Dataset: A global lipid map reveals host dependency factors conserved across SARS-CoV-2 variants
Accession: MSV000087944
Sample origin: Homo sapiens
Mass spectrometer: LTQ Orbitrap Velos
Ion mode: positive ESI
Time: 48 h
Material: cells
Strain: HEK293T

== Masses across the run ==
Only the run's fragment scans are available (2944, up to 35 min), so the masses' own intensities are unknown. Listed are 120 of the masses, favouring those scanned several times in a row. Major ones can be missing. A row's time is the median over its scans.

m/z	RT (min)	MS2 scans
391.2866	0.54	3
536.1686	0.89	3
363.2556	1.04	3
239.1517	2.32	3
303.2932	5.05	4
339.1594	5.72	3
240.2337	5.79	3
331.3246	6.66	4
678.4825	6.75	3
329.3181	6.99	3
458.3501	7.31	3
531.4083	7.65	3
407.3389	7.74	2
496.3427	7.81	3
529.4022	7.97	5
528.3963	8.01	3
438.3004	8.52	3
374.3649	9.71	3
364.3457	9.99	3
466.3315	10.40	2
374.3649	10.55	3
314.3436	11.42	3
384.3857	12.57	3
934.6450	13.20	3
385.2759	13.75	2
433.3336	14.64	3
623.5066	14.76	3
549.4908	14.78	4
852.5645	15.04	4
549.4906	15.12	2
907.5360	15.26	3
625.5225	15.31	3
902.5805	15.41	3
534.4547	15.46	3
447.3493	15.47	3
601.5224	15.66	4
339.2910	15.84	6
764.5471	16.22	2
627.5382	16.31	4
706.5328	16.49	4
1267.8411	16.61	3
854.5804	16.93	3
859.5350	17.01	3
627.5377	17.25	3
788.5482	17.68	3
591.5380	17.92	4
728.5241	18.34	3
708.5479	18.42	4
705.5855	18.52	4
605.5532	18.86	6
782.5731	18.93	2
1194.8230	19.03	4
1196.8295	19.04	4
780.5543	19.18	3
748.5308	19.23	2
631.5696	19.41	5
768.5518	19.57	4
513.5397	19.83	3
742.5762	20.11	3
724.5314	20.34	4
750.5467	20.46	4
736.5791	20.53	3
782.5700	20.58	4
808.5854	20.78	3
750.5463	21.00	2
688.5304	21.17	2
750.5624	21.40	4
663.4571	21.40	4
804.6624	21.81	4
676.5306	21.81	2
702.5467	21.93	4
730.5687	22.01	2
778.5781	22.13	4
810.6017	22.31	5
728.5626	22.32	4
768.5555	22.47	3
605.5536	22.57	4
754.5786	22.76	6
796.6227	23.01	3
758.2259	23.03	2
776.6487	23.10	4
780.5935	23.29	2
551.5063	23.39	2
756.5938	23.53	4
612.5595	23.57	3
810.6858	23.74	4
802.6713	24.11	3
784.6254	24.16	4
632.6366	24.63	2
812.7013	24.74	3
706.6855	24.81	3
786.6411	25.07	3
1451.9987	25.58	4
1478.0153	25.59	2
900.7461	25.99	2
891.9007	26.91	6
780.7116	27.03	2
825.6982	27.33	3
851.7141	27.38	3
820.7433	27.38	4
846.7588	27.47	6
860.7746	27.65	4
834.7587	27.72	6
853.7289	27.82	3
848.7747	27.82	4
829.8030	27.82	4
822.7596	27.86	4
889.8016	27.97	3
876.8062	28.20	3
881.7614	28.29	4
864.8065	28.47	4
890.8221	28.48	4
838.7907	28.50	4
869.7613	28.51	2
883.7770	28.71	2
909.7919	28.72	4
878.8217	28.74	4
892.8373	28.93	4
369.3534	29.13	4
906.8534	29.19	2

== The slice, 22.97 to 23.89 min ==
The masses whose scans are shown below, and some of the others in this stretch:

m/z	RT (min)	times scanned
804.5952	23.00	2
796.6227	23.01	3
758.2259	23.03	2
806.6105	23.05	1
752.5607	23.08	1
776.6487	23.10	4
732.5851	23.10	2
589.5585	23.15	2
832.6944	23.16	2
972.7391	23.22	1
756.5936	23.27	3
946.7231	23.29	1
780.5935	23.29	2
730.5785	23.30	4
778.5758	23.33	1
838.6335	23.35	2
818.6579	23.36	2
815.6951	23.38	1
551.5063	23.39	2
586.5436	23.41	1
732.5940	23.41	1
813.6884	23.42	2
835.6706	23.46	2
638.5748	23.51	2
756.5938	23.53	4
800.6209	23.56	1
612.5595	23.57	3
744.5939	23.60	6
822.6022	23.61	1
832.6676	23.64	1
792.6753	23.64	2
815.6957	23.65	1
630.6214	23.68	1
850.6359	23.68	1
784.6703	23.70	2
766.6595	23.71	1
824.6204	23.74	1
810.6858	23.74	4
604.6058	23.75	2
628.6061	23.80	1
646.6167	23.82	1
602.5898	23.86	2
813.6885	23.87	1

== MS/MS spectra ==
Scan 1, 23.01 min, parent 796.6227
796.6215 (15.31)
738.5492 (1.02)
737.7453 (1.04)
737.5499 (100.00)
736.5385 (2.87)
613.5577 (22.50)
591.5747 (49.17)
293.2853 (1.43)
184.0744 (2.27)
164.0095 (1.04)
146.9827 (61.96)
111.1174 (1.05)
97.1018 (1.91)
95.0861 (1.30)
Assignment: Tentative composition C44H88NNaO7P+. Likely class: Glycerophospholipids.
Fragment ions:
  146.9827: C2H5NaO4P+
  591.5747: C39H75O3+
  737.5499: C41H79NaO7P+
  796.6215: precursor

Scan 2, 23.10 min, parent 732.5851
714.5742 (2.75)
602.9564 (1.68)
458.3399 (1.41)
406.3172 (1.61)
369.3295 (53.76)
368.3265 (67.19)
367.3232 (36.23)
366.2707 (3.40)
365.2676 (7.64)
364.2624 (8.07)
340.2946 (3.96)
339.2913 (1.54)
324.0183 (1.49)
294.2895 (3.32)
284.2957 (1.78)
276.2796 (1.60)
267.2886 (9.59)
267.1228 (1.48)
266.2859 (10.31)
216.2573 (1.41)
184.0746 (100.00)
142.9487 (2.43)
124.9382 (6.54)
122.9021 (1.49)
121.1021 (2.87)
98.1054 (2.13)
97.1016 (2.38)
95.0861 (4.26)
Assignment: Tentative composition C41H81NO7P+. The selected precursor is its M+2 isotope peak.

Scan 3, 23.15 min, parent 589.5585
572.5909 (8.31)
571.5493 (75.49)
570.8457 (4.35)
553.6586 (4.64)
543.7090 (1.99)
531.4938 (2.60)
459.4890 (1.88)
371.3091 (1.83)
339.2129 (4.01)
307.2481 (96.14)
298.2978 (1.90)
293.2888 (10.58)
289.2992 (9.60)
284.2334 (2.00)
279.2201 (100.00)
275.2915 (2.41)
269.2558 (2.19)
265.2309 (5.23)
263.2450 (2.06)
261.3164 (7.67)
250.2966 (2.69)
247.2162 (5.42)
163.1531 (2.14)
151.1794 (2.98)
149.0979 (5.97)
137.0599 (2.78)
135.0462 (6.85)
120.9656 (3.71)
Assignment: Tentative composition C39H73O3+. This scan alone may not settle the call. Much of the strong signal is not assigned to this ion.

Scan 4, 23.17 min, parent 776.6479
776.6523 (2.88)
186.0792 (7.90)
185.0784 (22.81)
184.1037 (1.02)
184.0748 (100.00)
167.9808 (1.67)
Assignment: Probably PC O-36:1, C44H88NO7P, as [M+H]+. The selected precursor is its M+2 isotope peak.

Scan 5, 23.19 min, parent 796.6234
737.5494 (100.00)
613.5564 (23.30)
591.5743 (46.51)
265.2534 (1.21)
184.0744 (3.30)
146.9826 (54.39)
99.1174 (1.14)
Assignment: Tentative composition C44H88NNaO7P+. Likely class: Glycerophospholipids.
Fragment ions:
  146.9826: C2H5NaO4P+
  591.5743: C39H75O3+
  613.5564: C39H74NaO3+
  737.5494: C41H79NaO7P+

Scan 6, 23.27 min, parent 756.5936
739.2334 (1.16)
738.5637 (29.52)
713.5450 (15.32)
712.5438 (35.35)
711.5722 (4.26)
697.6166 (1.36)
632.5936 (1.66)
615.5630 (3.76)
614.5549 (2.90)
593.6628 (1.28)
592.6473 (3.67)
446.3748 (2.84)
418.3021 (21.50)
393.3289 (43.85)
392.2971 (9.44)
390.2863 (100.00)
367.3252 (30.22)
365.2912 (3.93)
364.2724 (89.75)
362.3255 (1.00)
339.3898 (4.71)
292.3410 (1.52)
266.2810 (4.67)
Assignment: Tentative composition C43H83NO7P+.

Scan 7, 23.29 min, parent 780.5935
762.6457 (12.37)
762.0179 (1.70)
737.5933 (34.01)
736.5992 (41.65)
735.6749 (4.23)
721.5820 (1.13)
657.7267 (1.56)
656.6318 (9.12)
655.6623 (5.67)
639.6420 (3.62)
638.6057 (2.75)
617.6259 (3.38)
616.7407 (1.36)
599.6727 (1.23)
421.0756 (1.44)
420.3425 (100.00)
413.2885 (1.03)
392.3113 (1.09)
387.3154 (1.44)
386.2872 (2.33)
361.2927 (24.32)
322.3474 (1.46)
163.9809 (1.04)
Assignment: Tentative composition C45H83NO7P+. This scan alone may not settle the call.

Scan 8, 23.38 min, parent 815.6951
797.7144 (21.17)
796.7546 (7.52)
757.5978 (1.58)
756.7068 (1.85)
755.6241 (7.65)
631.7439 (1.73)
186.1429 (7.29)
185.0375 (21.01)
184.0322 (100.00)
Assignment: A weak lead: SM 42:2;O2, C47H93N2O6P, [M+H]+. The selected precursor is its M+2 isotope peak.

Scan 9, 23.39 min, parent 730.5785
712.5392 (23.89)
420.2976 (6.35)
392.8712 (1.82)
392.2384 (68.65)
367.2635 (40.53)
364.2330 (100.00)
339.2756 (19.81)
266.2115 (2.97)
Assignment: Tentative composition C41H81NO7P+. This scan alone may not settle the call.
Fragment ions:
  367.2635: C18H40O5P+

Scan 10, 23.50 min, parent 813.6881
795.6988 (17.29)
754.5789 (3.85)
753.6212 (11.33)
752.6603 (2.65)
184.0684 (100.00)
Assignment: Tentative composition C47H94N2O6P+.

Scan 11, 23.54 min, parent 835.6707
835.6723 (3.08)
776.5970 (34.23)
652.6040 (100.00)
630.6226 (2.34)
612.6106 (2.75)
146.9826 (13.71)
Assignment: [M+Na]+ of SM 42:2;O2, C47H93N2O6P.
Fragment ions:
  146.9826: C2H5NaO4P+
  652.6040: C42H79NNaO2+
  776.5970: C44H84NNaO6P+
  835.6723: precursor

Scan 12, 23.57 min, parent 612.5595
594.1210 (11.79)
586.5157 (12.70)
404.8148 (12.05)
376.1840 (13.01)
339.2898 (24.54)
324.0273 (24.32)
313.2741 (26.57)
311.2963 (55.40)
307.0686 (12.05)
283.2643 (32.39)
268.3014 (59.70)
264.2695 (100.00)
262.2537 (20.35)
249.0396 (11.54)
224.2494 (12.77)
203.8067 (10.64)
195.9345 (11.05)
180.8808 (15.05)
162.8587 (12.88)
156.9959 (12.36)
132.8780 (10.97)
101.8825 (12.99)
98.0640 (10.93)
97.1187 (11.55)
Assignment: Composition C37H74NO5+; not identified further.

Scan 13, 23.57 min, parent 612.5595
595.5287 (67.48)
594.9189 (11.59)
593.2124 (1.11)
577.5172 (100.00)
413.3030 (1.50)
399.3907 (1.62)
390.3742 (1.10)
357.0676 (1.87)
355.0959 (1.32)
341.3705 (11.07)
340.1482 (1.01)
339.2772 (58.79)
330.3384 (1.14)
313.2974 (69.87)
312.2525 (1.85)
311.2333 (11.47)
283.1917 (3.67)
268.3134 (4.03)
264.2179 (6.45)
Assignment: Tentative composition C37H74NO5+.

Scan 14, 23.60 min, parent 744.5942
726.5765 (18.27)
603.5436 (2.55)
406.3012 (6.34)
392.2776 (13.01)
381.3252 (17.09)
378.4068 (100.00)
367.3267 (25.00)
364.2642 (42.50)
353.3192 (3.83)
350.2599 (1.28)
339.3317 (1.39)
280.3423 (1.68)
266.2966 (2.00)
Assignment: Tentative composition C42H83NO7P+.

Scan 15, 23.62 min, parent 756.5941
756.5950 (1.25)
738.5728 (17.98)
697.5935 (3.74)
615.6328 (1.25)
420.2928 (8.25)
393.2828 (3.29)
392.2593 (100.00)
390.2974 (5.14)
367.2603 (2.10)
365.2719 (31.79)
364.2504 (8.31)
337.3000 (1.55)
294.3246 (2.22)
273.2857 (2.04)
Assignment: Composition C43H83NO7P+; not identified further. Likely class: Glycerophospholipids. This scan alone may not settle the call.
Fragment ions:
  364.2504: C21H34NO4+
  365.2719: C22H37O4+
  756.5950: precursor

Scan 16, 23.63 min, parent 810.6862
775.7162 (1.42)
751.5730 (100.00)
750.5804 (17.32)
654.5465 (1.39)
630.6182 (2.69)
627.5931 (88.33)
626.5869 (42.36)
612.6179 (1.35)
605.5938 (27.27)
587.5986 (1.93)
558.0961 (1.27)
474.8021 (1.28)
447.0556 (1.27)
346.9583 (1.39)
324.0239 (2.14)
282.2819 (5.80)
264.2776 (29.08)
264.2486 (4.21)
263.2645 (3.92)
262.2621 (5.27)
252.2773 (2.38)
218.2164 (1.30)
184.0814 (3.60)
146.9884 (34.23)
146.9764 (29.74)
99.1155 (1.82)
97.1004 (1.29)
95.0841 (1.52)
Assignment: Tentative composition C48H92NO8+. Much of the strong signal is not assigned to this ion.

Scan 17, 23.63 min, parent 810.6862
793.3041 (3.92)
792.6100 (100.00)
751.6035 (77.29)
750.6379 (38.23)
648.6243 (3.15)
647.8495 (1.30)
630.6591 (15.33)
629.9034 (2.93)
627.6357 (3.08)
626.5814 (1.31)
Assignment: Tentative composition C48H92NO8+.

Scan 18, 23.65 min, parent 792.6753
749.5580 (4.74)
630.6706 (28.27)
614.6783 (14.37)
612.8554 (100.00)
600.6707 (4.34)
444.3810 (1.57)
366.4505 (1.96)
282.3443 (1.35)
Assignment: Composition C48H90NO7+; not identified further. This scan alone may not settle the call. Much of the strong signal is not assigned to this ion.

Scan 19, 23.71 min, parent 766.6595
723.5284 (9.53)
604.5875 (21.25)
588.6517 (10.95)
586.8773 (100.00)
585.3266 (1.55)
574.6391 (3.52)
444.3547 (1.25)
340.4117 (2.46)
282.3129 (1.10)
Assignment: Tentative composition C46H88NO7+. This scan alone may not settle the call. Much of the strong signal is not assigned to this ion.

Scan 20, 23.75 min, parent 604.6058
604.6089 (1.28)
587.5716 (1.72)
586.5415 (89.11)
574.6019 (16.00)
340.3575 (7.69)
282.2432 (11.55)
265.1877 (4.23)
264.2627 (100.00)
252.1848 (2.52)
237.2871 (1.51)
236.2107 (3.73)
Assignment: Composition C40H78NO2+; not identified further. This scan alone may not settle the call. Much of the strong signal is not assigned to this ion.

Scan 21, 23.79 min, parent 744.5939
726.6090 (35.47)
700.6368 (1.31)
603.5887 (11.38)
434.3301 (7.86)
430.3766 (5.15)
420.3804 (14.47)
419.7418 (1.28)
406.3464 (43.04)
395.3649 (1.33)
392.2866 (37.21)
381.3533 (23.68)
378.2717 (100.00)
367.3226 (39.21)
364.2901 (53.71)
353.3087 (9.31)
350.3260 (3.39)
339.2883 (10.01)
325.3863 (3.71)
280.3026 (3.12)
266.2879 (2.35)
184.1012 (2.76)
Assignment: Tentative composition C42H83NO7P+. Likely class: Glycerophospholipids.
Fragment ions:
  367.3226: C23H43O3+
  381.3533: C28H45+
  406.3464: C22H49NO3P+
  603.5887: C37H80O3P+

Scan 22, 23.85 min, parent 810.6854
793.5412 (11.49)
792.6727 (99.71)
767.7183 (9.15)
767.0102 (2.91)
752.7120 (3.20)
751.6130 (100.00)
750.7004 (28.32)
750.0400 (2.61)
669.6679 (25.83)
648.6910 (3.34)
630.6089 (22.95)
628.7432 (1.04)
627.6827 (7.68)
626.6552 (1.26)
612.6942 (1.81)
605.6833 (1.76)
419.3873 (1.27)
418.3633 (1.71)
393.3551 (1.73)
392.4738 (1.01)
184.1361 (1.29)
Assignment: A weak lead: HexCer 42:2;O2, C48H91NO8, [M+H]+.
Fragment ions:
  627.6827: C45H87+
  751.6130: C45H83O8+

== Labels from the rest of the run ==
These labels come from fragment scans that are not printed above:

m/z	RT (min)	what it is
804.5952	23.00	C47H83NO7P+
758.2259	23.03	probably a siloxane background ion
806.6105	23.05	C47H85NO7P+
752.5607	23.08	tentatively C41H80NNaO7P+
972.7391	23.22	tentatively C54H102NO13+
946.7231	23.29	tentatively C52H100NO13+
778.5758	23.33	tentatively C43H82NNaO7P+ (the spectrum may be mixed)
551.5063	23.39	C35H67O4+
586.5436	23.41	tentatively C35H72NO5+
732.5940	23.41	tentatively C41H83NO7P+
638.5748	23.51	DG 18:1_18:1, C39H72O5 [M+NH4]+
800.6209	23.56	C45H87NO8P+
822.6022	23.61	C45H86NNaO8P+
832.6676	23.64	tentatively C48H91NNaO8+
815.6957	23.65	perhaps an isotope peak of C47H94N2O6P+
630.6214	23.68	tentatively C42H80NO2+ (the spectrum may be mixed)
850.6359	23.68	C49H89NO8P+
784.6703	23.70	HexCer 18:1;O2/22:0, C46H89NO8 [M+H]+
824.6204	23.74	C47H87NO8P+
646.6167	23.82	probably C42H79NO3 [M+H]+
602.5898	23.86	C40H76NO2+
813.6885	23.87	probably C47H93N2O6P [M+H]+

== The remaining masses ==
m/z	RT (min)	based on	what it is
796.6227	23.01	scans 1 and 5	tentatively C44H88NNaO7P+
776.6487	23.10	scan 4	perhaps an isotope peak of C44H89NO7P+
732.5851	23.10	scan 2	perhaps an isotope peak of C41H81NO7P+
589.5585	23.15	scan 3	tentatively C39H73O3+ (the spectrum may be mixed)
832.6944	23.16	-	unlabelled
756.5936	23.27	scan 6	tentatively C43H83NO7P+
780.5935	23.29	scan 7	tentatively C45H83NO7P+
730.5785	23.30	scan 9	tentatively C41H81NO7P+
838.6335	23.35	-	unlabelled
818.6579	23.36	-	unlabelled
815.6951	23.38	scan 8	perhaps an isotope peak of C47H94N2O6P+
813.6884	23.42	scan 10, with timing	probably [M+H]+ of the molecule that gives 835.6706 (SM 42:2;O2)
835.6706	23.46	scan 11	SM 42:2;O2, C47H93N2O6P [M+Na]+
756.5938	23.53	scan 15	probably C43H83NO7P+
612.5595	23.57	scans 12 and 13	probably C37H74NO5+
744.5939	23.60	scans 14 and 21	tentatively C42H83NO7P+
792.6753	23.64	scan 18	probably C48H90NO7+ (the spectrum may be mixed)
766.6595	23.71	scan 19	tentatively C46H88NO7+ (the spectrum may be mixed)
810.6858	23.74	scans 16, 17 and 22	tentatively HexCer 42:2;O2, C48H91NO8 [M+H]+
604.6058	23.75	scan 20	probably C40H78NO2+ (the spectrum may be mixed)
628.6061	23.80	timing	probably [M+H-H2O]+ of the molecule that gives 646.6167 (C42H79NO3)

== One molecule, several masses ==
- At 23.46 min, 2 masses probably come from one molecule, SM 42:2;O2 (C47H93N2O6P): 835.6706 [M+Na]+ and 813.6884 [M+H]+.
- At 23.82 min, 2 masses probably come from one molecule, C42H79NO3: 646.6167 [M+H]+ and 628.6061 [M+H-H2O]+.